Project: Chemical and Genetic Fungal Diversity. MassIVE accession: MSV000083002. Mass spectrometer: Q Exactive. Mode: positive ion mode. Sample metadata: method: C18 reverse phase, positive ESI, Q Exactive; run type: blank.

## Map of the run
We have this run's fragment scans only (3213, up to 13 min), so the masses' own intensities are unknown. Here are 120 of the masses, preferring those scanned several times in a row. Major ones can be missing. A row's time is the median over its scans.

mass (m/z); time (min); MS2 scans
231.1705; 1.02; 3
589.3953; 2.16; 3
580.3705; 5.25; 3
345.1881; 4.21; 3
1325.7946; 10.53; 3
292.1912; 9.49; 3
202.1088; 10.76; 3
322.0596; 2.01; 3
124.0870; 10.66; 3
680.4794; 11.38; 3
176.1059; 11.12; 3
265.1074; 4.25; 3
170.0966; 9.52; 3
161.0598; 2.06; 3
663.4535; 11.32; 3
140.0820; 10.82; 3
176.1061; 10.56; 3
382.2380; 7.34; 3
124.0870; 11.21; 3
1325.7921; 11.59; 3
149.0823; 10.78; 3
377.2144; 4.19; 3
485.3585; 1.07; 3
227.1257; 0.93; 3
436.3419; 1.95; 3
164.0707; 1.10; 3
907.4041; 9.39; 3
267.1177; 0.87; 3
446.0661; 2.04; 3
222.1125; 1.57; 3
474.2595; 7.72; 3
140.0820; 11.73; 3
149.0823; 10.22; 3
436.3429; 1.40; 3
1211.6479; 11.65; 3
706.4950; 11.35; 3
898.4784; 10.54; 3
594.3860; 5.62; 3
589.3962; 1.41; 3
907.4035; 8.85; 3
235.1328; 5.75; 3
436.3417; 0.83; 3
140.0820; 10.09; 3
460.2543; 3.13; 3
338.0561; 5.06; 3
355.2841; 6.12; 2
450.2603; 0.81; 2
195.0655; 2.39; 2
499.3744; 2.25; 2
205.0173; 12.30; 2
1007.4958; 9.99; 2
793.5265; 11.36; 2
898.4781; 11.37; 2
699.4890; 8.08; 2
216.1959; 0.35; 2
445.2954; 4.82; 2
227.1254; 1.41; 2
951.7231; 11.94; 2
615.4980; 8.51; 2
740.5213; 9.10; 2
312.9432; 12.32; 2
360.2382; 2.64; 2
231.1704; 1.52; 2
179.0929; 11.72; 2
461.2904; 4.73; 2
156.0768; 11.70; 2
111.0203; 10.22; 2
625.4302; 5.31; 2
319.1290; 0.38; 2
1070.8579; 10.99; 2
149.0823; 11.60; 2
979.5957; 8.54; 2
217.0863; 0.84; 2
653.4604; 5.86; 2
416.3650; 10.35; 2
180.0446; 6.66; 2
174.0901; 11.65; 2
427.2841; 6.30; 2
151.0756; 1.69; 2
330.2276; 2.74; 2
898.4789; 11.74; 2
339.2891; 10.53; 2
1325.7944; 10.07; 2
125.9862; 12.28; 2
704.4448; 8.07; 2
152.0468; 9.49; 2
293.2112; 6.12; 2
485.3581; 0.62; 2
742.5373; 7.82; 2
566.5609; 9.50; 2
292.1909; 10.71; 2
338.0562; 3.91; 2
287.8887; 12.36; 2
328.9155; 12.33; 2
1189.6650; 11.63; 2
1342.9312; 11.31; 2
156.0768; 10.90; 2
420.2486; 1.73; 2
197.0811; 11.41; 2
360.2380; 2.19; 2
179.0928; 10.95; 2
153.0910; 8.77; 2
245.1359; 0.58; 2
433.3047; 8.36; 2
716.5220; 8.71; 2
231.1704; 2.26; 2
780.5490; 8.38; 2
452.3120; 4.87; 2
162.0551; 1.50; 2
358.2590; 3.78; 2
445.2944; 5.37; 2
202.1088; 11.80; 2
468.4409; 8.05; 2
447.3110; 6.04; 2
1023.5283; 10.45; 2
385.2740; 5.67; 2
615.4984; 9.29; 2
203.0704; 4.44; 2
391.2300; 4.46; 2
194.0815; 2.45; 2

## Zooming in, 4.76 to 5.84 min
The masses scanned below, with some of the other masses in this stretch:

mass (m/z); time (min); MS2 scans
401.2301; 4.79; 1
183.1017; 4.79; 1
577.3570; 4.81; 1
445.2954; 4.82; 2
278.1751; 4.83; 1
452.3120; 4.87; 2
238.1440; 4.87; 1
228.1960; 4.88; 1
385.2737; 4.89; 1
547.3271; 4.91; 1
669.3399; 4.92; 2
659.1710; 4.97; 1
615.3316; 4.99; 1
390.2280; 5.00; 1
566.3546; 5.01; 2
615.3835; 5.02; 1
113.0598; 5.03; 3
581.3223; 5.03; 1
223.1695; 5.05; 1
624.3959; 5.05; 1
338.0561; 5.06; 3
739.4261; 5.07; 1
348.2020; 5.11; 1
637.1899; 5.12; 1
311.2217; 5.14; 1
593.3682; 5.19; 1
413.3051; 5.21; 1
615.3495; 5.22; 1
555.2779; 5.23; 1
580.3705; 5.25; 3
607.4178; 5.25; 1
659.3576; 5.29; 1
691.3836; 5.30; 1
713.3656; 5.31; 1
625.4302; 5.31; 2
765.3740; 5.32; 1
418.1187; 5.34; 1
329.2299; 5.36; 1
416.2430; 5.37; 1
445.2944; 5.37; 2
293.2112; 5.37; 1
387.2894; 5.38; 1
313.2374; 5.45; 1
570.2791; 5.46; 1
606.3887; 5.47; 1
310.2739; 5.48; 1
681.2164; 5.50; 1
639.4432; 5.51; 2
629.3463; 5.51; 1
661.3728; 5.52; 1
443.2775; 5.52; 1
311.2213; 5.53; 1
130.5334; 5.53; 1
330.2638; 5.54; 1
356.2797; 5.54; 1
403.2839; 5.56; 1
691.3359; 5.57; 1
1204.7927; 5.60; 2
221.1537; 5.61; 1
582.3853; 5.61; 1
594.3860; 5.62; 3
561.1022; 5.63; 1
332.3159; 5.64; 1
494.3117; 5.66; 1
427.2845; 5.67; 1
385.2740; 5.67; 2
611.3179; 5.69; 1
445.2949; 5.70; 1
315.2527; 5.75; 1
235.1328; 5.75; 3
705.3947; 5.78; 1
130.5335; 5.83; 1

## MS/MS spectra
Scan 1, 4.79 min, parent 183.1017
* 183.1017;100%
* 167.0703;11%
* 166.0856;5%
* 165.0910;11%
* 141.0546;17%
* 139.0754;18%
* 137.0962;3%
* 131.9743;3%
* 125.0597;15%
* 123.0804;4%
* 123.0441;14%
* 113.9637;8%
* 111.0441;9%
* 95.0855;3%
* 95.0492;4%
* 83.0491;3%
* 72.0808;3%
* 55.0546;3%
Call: Ion formula C10H15O3+; adduct and structure open. Estimated probability 1.00.
Peak formulas, by exact mass:
  183.1017 precursor
  167.0703 C9H11O3+ (CH4 lost)
  165.0910 C10H13O2+ (H2O lost)
  141.0546 C7H9O3+ (C3H6 lost)
  139.0754 C8H11O2+ (C2H4O lost)
  137.0962 C9H13O+ (CH2O2 lost)
  125.0597 C7H9O2+ (C3H6O lost)
  123.0804 C8H11O+ (C2H4O2 lost)
  123.0441 C7H7O2+ (C3H8O lost)
  111.0441 C6H7O2+ (C4H8O lost)
  95.0855 C7H11+ (C3H4O3 lost)
  95.0492 C6H7O+ (C4H8O2 lost)
  83.0491 C5H7O+
  55.0546 C4H7+

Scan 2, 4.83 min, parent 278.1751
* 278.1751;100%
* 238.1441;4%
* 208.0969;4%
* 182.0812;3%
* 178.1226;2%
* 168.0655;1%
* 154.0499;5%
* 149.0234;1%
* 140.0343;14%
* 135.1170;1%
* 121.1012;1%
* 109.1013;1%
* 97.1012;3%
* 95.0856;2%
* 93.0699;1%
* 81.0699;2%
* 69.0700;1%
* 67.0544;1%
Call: Ion C16H24NO3+, likely [M+H]+ of C16H23NO3; structure open. Estimated probability 0.90.
Peak formulas, by exact mass:
  278.1751 precursor
  238.1441 C13H20NO3+ (C3H4 lost)
  208.0969 C11H14NO3+ (C5H10 lost)
  182.0812 C9H12NO3+ (C7H12 lost)
  178.1226 C11H16NO+
  168.0655 C8H10NO3+
  154.0499 C7H8NO3+
  149.0234 C8H5O3+
  140.0343 C6H6NO3+
  135.1170 C10H15+
  121.1012 C9H13+
  109.1013 C8H13+
  97.1012 C7H13+
  95.0856 C7H11+
  93.0699 C7H9+
  81.0699 C6H9+
  69.0700 C5H9+
  67.0544 C5H7+
Ranked candidates for C16H23NO3 [M+H]+:
  Cordypyridone B, C=CC1(C)CC(C)CC(C)C1c1c(O)ccn(O)c1=O: 0.33
  CC1CC(C)C2c3c(ccn(O)c3=O)OC(C)C2(C)C1: 0.16
  C=CCC1CC(C)CC(C)C1c1c(O)ccn(O)c1=O: 0.12
  Hypocrellutin A, CC1CC(C)C2c3c(ccn(O)c3=O)OC(C)(C1)C2C: 0.10
  something else: 0.29

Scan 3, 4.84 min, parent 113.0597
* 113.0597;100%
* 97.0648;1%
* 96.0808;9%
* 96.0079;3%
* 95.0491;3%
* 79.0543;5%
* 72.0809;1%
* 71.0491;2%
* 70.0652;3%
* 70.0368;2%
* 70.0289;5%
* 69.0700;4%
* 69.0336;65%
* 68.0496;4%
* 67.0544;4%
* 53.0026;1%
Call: Ion formula C6H9O2+; adduct and structure open. Possibly formed in the source. Estimated probability 1.00.
Peak formulas, by exact mass:
  113.0597 precursor
  95.0491 C6H7O+ (H2O lost)
  69.0700 C5H9+ (CO2 lost)
  69.0336 C4H5O+ (C2H4O lost)
  67.0544 C5H7+ (CH2O2 lost)

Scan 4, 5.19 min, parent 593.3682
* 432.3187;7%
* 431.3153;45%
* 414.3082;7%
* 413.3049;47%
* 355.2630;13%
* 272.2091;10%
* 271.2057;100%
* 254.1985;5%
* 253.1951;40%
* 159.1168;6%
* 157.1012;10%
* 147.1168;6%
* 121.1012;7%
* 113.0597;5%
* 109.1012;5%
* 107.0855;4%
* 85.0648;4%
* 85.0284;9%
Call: Tentatively CC1C2C(CC3C4CC=C5CC(O)CCC5(C)C4CCC32C)OC12CCC(C)(COC1OC(CO)C(O)C(O)C1O)O2 or a related isomer (C33H52O9, [M+H]+). Estimated probability 0.50. Class: Steroids and steroid derivatives.
Peak formulas, by exact mass:
  431.3153 C27H43O4+
  413.3049 C27H41O3+
  355.2630 C24H35O2+
  271.2057 C19H27O+
  253.1951 C19H25+
  159.1168 C12H15+
  157.1012 C12H13+
  147.1168 C11H15+
  121.1012 C9H13+
  113.0597 C6H9O2+
  109.1012 C8H13+
  107.0855 C8H11+
  85.0284 C4H5O2+

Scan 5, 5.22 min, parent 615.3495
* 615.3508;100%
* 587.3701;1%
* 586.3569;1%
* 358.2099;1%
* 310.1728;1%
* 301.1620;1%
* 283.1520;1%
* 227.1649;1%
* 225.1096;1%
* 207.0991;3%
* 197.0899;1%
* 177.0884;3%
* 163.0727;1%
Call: Comes out with scan 4, and the two masses fit one molecule, C33H52O9, as [M+H]+ there and [M+Na]+ here. That would make the ion C33H52NaO9+.
Peak formulas, by exact mass:
  615.3508 precursor
  310.1728 C24H22+•
  301.1620 C13H26NaO6+
  283.1520 C13H24NaO5+
  227.1649 C13H23O3+
  225.1096 C10H18NaO4+
  207.0991 C10H16NaO3+
  177.0884 C9H14NaO2+
  163.0727 C8H12NaO2+

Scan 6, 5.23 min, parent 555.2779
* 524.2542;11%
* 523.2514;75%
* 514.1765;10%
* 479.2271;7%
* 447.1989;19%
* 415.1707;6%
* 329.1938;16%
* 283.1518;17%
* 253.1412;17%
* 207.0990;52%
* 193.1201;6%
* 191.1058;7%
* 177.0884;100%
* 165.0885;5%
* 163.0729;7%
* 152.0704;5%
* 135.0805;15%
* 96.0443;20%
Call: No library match. No confident formula. Losses from the precursor: CH4O to 523.2514. By mass alone: 135.0805 C9H11O+, 96.0443 C5H6NO+.

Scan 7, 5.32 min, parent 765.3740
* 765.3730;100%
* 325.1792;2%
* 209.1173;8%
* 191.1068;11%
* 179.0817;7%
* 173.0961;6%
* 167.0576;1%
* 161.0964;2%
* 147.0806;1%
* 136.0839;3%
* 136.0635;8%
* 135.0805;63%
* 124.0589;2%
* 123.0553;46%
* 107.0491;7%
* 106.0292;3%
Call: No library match. No confident formula. By mass alone: 135.0805 C9H11O+, 123.0553 C6H7N2O+, 107.0491 C7H7O+.

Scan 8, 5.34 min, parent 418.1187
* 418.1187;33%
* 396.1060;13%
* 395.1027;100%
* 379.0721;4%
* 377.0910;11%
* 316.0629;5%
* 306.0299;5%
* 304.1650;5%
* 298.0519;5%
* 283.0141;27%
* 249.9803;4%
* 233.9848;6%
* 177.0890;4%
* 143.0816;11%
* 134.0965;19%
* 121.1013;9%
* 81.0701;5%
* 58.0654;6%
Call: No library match. No confident formula. By mass alone: 143.0816 C6H11N2O2+, 134.0965 C9H12N+, 121.1013 C9H13+, 81.0701 C6H9+, 58.0654 C3H8N+.

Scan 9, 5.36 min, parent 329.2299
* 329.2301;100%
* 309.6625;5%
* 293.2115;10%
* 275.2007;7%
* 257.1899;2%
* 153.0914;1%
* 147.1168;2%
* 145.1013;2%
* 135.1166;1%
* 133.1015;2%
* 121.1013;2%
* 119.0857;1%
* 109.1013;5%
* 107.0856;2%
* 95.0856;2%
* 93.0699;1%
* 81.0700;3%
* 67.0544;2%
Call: Ion C16H34NaO5+, likely [M+Na]+ of C16H34O5; structure open. Estimated probability 0.87. Class: Organooxygen compounds. This ion alone may not settle the call.
Peak formulas, by exact mass:
  329.2301 precursor
  153.0914 C9H13O2+
  147.1168 C11H15+
  145.1013 C11H13+
  135.1166 C10H15+
  133.1015 C10H13+
  121.1013 C9H13+
  119.0857 C9H11+
  109.1013 C8H13+
  107.0856 C8H11+
  95.0856 C7H11+
  93.0699 C7H9+
  81.0700 C6H9+
  67.0544 C5H7+

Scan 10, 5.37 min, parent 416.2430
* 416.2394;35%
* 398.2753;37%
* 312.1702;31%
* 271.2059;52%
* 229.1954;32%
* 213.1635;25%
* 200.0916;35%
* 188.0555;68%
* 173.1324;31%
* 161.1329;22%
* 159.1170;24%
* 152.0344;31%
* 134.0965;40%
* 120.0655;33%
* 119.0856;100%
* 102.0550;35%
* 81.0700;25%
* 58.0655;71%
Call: Ion C24H34NO5+, likely [M+H]+ of C24H33NO5; structure open. Estimated probability 0.77.
Peak formulas, by exact mass:
  416.2394 precursor
  271.2059 C19H27O+
  229.1954 C17H25+
  213.1635 C16H21+
  200.0916 C9H14NO4+
  188.0555 C7H10NO5+
  173.1324 C13H17+
  161.1329 C12H17+
  159.1170 C12H15+
  152.0344 C7H6NO3+
  134.0965 C9H12N+
  120.0655 C4H10NO3+
  119.0856 C9H11+
  102.0550 C4H8NO2+
  81.0700 C6H9+
  58.0655 C3H8N+

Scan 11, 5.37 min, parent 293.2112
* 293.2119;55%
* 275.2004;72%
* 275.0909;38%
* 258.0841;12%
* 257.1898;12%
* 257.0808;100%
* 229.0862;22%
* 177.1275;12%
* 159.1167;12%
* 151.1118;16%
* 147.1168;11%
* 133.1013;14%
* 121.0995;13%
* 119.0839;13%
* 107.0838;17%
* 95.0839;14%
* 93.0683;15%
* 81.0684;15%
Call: Ion formula C18H29O3+; adduct and structure open. A better scan would help confirm this. Much of the strong signal is not assigned to this ion.

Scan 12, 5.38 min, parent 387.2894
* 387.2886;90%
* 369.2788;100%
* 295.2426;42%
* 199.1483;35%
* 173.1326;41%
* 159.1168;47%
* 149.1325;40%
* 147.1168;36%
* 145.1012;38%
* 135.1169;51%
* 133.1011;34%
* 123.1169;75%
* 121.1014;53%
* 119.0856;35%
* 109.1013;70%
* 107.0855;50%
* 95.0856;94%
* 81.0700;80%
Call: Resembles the [M+H-H2O]+ spectrum of alphitolic acid (C=C(C)C1CCC2(C(=O)O)CCC3(C)C(CCC4C5(C)CC(O)C(O)C(C)(C)C5CCC43C)C12, m/z 455.3520); the precursor differs by -C5H8. (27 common, 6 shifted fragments) That gives C25H39O3+. The formula is firmer than the structure.
Peak formulas, by exact mass:
  387.2886 precursor
  369.2788 C25H37O2+ (H2O lost)
  199.1483 C15H19+
  173.1326 C13H17+
  159.1168 C12H15+
  149.1325 C11H17+
  147.1168 C11H15+
  145.1012 C11H13+
  135.1169 C10H15+
  133.1011 C10H13+
  123.1169 C9H15+
  121.1014 C9H13+
  119.0856 C9H11+
  109.1013 C8H13+
  107.0855 C8H11+
  95.0856 C7H11+
  81.0700 C6H9+

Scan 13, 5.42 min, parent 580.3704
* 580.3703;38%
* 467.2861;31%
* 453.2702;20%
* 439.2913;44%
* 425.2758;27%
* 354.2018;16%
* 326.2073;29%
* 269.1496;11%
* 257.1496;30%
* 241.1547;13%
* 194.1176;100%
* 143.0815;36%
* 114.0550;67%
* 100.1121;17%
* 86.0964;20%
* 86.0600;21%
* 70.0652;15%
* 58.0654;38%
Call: Ion formula C29H50N5O7+; adduct and structure open. Estimated probability 1.00. Class: Peptidomimetics.
Peak formulas, by exact mass:
  580.3703 precursor
  467.2861 C23H39N4O6+
  453.2702 C22H37N4O6+
  439.2913 C22H39N4O5+
  425.2758 C21H37N4O5+
  354.2018 C17H28N3O5+
  326.2073 C16H28N3O4+
  269.1496 C13H21N2O4+
  257.1496 C12H21N2O4+
  241.1547 C12H21N2O3+
  194.1176 C11H16NO2+
  143.0815 C6H11N2O2+
  114.0550 C5H8NO2+
  100.1121 C6H14N+
  86.0964 C5H12N+
  86.0600 C4H8NO+
  70.0652 C4H8N+
  58.0654 C3H8N+

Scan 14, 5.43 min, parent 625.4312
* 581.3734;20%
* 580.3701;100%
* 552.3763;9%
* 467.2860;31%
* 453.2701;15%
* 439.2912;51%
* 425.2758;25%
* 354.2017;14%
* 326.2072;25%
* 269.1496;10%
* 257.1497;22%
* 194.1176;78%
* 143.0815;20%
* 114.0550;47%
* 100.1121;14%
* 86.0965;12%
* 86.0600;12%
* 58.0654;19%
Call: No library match. No confident formula. By mass alone: 143.0815 C6H11N2O2+, 114.0550 C5H8NO2+, 100.1121 C6H14N+, 86.0965 C5H12N+, 86.0600 C4H8NO+, 58.0654 C3H8N+.

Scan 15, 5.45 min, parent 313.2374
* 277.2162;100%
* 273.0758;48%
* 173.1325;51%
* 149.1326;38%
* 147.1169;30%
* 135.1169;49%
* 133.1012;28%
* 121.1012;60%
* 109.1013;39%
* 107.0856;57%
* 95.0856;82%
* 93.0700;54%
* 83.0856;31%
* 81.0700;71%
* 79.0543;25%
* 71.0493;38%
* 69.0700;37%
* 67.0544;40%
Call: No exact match. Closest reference: FA 18:2;O ([M+H]+ 297.2424), shifted by +15.9949 (+O). (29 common, 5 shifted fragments) Likely C18H32O4, observed as [M+H]+. The formula is firmer than the structure.
Peak formulas, by exact mass:
  277.2162 C18H29O2+ (2 H2O lost)
  149.1326 C11H17+
  147.1169 C11H15+
  135.1169 C10H15+
  133.1012 C10H13+
  121.1012 C9H13+
  109.1013 C8H13+
  107.0856 C8H11+
  95.0856 C7H11+
  93.0700 C7H9+
  83.0856 C6H11+
  81.0700 C6H9+
  79.0543 C6H7+
  71.0493 C4H7O+
  69.0700 C5H9+
  67.0544 C5H7+

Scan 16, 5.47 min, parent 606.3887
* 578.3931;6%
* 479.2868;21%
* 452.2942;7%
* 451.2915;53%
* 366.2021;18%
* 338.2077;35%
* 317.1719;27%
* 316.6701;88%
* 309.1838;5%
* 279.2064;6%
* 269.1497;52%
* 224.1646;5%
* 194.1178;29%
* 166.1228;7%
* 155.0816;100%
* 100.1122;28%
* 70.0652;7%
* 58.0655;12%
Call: Ion C31H52N5O7+, likely [M+H]+ of C31H51N5O7; structure open. Estimated probability 0.99. Class: Peptidomimetics.
Peak formulas, by exact mass:
  578.3931 C30H52N5O6+ (CO lost)
  479.2868 C24H39N4O6+
  451.2915 C23H39N4O5+
  366.2021 C18H28N3O5+
  338.2077 C17H28N3O4+
  317.1719 C14H25N2O6+
  279.2064 C16H27N2O2+
  269.1497 C13H21N2O4+
  224.1646 C13H22NO2+
  194.1178 C11H16NO2+
  166.1228 C10H16NO+
  155.0816 C7H11N2O2+
  100.1122 C6H14N+
  70.0652 C4H8N+
  58.0655 C3H8N+

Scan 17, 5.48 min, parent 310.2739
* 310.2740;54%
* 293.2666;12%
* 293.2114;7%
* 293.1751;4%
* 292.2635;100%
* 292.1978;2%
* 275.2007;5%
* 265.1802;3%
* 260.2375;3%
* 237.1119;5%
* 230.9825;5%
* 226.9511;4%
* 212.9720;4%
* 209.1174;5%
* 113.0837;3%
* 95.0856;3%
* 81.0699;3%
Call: Ion formula C19H36NO2+; adduct and structure open. Estimated probability 0.99.
Peak formulas, by exact mass:
  310.2740 precursor
  292.2635 C19H34NO+ (H2O lost)

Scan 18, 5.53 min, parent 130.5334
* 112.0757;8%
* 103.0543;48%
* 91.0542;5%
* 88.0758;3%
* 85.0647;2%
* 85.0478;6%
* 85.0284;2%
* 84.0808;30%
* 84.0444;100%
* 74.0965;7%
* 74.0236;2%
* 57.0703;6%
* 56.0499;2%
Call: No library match. No confident formula.

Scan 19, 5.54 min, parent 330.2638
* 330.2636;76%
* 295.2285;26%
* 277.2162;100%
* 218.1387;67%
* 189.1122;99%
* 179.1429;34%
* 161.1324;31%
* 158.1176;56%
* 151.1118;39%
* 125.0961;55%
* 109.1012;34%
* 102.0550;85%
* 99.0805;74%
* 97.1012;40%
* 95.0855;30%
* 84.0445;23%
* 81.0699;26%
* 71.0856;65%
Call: Ion formula C18H36NO4+; adduct and structure open. Estimated probability 1.00.
Peak formulas, by exact mass:
  330.2636 precursor
  277.2162 C18H29O2+ (2 H2O + NH3 lost)
  218.1387 C10H20NO4+
  189.1122 C9H17O4+
  179.1429 C12H19O+
  161.1324 C12H17+
  158.1176 C8H16NO2+
  151.1118 C10H15O+
  125.0961 C8H13O+
  109.1012 C8H13+
  99.0805 C6H11O+
  97.1012 C7H13+
  95.0855 C7H11+
  81.0699 C6H9+
  71.0856 C5H11+

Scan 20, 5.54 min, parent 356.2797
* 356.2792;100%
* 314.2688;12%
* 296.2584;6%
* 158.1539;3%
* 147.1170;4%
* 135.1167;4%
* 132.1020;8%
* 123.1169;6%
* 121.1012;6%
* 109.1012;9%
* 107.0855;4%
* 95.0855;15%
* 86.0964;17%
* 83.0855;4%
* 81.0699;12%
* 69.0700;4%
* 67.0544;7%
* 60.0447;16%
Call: Ion formula C20H38NO4+; adduct and structure open. Estimated probability 1.00.
Peak formulas, by exact mass:
  356.2792 precursor
  314.2688 C18H36NO3+ (C2H2O lost)
  296.2584 C18H34NO2+ (C2H4O2 lost)
  158.1539 C9H20NO+
  147.1170 C11H15+
  135.1167 C10H15+
  132.1020 C6H14NO2+
  123.1169 C9H15+
  121.1012 C9H13+
  109.1012 C8H13+
  107.0855 C8H11+
  95.0855 C7H11+
  86.0964 C5H12N+
  83.0855 C6H11+
  81.0699 C6H9+
  69.0700 C5H9+
  67.0544 C5H7+
  60.0447 C2H6NO+

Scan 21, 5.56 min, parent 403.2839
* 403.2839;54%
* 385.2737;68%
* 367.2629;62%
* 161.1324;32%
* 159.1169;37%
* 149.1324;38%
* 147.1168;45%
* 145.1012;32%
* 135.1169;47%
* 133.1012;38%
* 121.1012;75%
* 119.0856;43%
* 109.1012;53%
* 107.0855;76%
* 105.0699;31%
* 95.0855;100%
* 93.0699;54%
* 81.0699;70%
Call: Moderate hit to terpestacin, CC1=CCC2(C)C(=O)C(O)=C(C(C)CO)C2CC=C(C)C(O)CCC(C)=CCC1; C25H38O4 as [M+H]+. The formula is firmer than the structure. The isomer CC1=CCC2(C)C(=O)C(=O)C(=C(C)CO)C2CCC(C)C(O)CCC(C)=CCC1 fits about as well. Belongs to Organic oxygen compounds > Organooxygen compounds.
Peak formulas, by exact mass:
  403.2839 precursor
  385.2737 C25H37O3+ (H2O lost)
  367.2629 C25H35O2+ (2 H2O lost)
  161.1324 C12H17+
  159.1169 C12H15+
  149.1324 C11H17+
  147.1168 C11H15+
  145.1012 C11H13+
  135.1169 C10H15+
  133.1012 C10H13+
  121.1012 C9H13+
  119.0856 C9H11+
  109.1012 C8H13+
  107.0855 C8H11+
  105.0699 C8H9+
  95.0855 C7H11+

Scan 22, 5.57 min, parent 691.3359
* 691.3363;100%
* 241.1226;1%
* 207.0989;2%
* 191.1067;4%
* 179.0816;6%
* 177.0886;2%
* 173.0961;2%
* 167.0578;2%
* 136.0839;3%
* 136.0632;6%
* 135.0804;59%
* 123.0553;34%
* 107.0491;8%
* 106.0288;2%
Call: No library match. Ranked ion formulas (unconfirmed): C40H48N2NaO7+ 0.09. By mass alone: 135.0804 C9H11O+, 123.0553 C6H7N2O+, 107.0491 C7H7O+.

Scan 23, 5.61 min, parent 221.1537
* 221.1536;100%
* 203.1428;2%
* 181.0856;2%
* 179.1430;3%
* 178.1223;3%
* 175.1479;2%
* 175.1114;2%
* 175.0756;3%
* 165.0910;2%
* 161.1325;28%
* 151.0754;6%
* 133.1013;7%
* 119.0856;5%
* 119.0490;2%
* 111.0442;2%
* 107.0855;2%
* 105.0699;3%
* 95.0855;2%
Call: Ion formula C14H21O2+; adduct and structure open. Estimated probability 1.00.
Peak formulas, by exact mass:
  221.1536 precursor
  203.1428 C14H19O+ (H2O lost)
  179.1430 C12H19O+ (C2H2O lost)
  175.1479 C13H19+ (CH2O2 lost)
  175.1114 C12H15O+ (C2H6O lost)
  165.0910 C10H13O2+ (C4H8 lost)
  161.1325 C12H17+ (C2H4O2 lost)
  151.0754 C9H11O2+ (C5H10 lost)
  133.1013 C10H13+ (C4H8O2 lost)
  119.0856 C9H11+
  119.0490 C8H7O+
  111.0442 C6H7O2+
  107.0855 C8H11+
  105.0699 C8H9+
  95.0855 C7H11+

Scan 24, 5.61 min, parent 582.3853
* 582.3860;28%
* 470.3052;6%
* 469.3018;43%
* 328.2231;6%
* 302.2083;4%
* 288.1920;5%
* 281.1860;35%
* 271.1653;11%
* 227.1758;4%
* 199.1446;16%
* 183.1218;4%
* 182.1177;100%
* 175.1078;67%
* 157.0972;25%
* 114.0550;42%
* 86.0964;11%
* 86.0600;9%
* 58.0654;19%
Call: Level 3: related to the [M+H]+ ion of Destruxin B1, CCC(C)C1NC(=O)C2CCCCN2C(=O)C(CC(C)C)OC(=O)CCNC(=O)C(C)N(C)C(=O)C(C(C)C)N(C)C1=O, with -C2H2 (-26.0157 Da). (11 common, 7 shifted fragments) So [M+H]+ of C29H51N5O7. Likely change: C2H2 fewer. The formula is firmer than the structure.
Peak formulas, by exact mass:
  582.3860 precursor
  469.3018 C23H41N4O6+
  328.2231 C16H30N3O4+
  288.1920 C13H26N3O4+
  271.1653 C13H23N2O4+
  199.1446 C10H19N2O2+
  182.1177 C10H16NO2+
  175.1078 C7H15N2O3+
  157.0972 C7H13N2O2+
  114.0550 C5H8NO2+
  86.0964 C5H12N+
  86.0600 C4H8NO+
  58.0654 C3H8N+

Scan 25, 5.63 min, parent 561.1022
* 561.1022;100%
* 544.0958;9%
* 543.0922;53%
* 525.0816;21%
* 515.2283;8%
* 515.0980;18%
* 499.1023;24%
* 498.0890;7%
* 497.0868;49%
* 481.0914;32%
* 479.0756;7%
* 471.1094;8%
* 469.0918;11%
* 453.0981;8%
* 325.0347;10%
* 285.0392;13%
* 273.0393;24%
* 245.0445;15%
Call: Ion C29H21O12+, likely [M+H]+ of C29H20O12; structure open. Estimated probability 0.98.
Peak formulas, by exact mass:
  561.1022 precursor
  543.0922 C29H19O11+ (H2O lost)
  525.0816 C29H17O10+ (2 H2O lost)
  515.0980 C28H19O10+ (CH2O2 lost)
  499.1023 C28H19O9+ (CH2O3 lost)
  497.0868 C28H17O9+ (CH2O2 + H2O lost)
  481.0914 C28H17O8+ (CH4O4 lost)
  479.0756 C28H15O8+
  471.1094 C27H19O8+ (C2H2O4 lost)
  469.0918 C27H17O8+ (C2H4O4 lost)
  453.0981 C27H17O7+
  325.0347 C17H9O7+
  285.0392 C15H9O6+
  273.0393 C14H9O6+
  245.0445 C13H9O5+
Ranked candidates for C29H20O12 [M+H]+:
  Alternarlactone B, COc1cc(O)c2c(c1)C1=CC(=O)C3(O)Oc4c(O)cc5oc(=O)c6c(O)cc(OC)cc6c5c4C3C1(C)OC2=O: 0.13
  Verrulactone E, COc1cc(O)c2c(c1)C1=CC(=O)C3(O)c4c(OC)cc(O)c5c(=O)oc6cc(O)c(O)c(c6c45)C3C1(C)OC2=O: 0.10
  something else: 0.77

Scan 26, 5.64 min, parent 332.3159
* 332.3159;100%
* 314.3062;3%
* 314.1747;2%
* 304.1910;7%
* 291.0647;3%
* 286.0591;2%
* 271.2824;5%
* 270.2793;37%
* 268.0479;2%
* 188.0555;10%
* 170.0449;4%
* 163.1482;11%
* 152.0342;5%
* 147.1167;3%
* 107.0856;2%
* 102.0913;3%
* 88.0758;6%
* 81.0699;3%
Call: Ion formula C19H42NO3+; adduct and structure open. Estimated probability 0.97.
Peak formulas, by exact mass:
  332.3159 precursor
  314.3062 C19H40NO2+ (H2O lost)
  270.2793 C17H36NO+ (C2H6O2 lost)
  163.1482 C12H19+
  147.1167 C11H15+
  107.0856 C8H11+
  81.0699 C6H9+

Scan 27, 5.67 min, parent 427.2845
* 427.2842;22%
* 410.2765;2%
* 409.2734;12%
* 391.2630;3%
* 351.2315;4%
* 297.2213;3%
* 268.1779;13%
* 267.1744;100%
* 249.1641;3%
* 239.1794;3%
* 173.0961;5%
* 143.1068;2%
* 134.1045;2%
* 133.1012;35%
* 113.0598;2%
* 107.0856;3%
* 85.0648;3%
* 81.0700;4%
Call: Ion formula C27H39O4+; adduct and structure open. Estimated probability 1.00. Class: Steroids and steroid derivatives.
Peak formulas, by exact mass:
  427.2842 precursor
  409.2734 C27H37O3+ (H2O lost)
  267.1744 C19H23O+
  173.0961 C12H13O+
  133.1012 C10H13+

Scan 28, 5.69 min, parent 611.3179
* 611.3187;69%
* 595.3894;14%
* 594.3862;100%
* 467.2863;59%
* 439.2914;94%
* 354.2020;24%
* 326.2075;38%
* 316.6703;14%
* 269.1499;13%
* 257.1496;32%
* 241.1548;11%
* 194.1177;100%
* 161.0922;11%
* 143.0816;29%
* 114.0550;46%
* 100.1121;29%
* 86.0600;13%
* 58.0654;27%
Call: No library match. No confident formula. By mass alone: 161.0922 C6H13N2O3+, 143.0816 C6H11N2O2+, 114.0550 C5H8NO2+, 100.1121 C6H14N+, 86.0600 C4H8NO+, 58.0654 C3H8N+.

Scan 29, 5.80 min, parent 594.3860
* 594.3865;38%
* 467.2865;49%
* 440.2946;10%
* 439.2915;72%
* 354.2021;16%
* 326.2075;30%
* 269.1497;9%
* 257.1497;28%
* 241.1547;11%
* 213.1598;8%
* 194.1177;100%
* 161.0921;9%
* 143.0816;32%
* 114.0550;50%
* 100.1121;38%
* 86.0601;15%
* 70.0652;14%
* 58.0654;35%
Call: Ion formula C30H52N5O7+; adduct and structure open. Estimated probability 1.00. Class: Peptidomimetics.
Peak formulas, by exact mass:
  594.3865 precursor
  467.2865 C23H39N4O6+
  439.2915 C22H39N4O5+
  354.2021 C17H28N3O5+
  326.2075 C16H28N3O4+
  269.1497 C13H21N2O4+
  257.1497 C12H21N2O4+
  241.1547 C12H21N2O3+
  213.1598 C11H21N2O2+
  194.1177 C11H16NO2+
  161.0921 C6H13N2O3+
  143.0816 C6H11N2O2+
  114.0550 C5H8NO2+
  100.1121 C6H14N+
  86.0601 C4H8NO+
  70.0652 C4H8N+
  58.0654 C3H8N+

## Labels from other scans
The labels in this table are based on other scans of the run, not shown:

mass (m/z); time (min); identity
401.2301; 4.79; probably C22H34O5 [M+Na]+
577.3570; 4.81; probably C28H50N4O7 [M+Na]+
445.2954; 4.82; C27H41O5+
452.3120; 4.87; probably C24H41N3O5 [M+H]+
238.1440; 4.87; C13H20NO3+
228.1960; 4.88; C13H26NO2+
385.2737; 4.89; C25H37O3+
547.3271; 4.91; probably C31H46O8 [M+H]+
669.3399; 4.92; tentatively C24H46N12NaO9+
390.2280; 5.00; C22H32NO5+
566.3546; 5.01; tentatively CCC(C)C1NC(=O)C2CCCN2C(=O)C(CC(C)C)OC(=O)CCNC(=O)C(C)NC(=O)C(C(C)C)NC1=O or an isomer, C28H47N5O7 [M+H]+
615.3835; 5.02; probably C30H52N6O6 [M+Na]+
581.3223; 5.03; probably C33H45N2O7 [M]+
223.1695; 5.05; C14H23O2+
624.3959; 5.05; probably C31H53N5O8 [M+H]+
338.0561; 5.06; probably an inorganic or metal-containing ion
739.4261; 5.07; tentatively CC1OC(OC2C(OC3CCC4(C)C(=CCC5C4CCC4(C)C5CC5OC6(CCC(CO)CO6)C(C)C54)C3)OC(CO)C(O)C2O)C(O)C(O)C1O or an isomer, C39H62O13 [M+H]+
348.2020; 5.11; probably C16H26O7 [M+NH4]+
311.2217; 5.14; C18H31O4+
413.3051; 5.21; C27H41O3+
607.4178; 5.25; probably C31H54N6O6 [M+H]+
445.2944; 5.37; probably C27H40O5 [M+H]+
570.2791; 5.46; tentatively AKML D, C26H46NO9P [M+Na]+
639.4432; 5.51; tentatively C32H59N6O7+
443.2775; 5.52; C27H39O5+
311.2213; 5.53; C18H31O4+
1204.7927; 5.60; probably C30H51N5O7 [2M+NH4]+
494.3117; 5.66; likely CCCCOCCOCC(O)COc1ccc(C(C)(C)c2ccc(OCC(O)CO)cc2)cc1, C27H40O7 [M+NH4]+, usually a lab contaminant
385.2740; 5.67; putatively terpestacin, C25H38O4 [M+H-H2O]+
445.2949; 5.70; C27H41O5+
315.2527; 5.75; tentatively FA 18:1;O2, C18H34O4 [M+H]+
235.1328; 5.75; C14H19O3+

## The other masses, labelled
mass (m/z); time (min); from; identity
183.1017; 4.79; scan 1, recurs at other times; C10H15O3+ (perhaps background, or a peak's tail)
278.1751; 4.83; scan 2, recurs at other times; probably C16H23NO3 [M+H]+ (perhaps background, or a peak's tail)
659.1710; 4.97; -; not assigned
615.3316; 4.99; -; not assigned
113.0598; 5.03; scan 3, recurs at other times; C6H9O2+ (perhaps background, or a peak's tail)
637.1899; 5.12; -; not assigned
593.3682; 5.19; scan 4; tentatively CC1C2C(CC3C4CC=C5CC(O)CCC5(C)C4CCC32C)OC12CCC(C)(COC1OC(CO)C(O)C(O)C1O)O2 or an isomer, C33H52O9 [M+H]+
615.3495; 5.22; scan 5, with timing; probably [M+Na]+ of the molecule that gives 593.3682 (C33H52O9)
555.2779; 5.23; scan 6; not assigned
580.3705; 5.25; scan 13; C29H50N5O7+
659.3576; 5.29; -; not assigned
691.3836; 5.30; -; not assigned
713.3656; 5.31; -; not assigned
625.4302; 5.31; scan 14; not assigned
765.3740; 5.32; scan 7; not assigned
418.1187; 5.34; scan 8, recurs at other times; not assigned (perhaps background, or a peak's tail)
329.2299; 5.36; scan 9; probably C16H34O5 [M+Na]+
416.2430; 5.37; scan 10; probably C24H33NO5 [M+H]+
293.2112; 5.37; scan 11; probably C18H29O3+ (the spectrum may be mixed)
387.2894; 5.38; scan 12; C25H39O3+
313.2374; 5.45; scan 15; probably C18H32O4 [M+H]+
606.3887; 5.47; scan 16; probably C31H51N5O7 [M+H]+
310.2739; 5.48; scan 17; C19H36NO2+
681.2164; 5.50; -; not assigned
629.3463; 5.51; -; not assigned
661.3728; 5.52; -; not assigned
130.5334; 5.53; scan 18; not assigned
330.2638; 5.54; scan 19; C18H36NO4+
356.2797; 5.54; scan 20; C20H38NO4+
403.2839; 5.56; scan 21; tentatively terpestacin or an isomer, C25H38O4 [M+H]+
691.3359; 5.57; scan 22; not assigned
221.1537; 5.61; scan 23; C14H21O2+
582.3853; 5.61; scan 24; probably C29H51N5O7 [M+H]+
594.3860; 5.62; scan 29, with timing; probably [M+H]+ of the molecule that gives 1204.7927 (C30H51N5O7)
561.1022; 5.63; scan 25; probably C29H20O12 [M+H]+
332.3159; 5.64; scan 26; C19H42NO3+
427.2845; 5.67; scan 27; C27H39O4+
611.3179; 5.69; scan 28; not assigned
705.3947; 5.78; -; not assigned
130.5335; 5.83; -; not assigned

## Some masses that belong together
- At 5.19 min, 2 masses probably come from one molecule, tentatively CC1C2C(CC3C4CC=C5CC(O)CCC5(C)C4CCC32C)OC12CCC(C)(COC1OC(CO)C(O)C(O)C1O)O2 or an isomer (C33H52O9): 593.3682 [M+H]+ and 615.3495 [M+Na]+.
- At 5.60 min, 2 masses probably come from one molecule, C30H51N5O7: 1204.7927 [2M+NH4]+ and 594.3860 [M+H]+.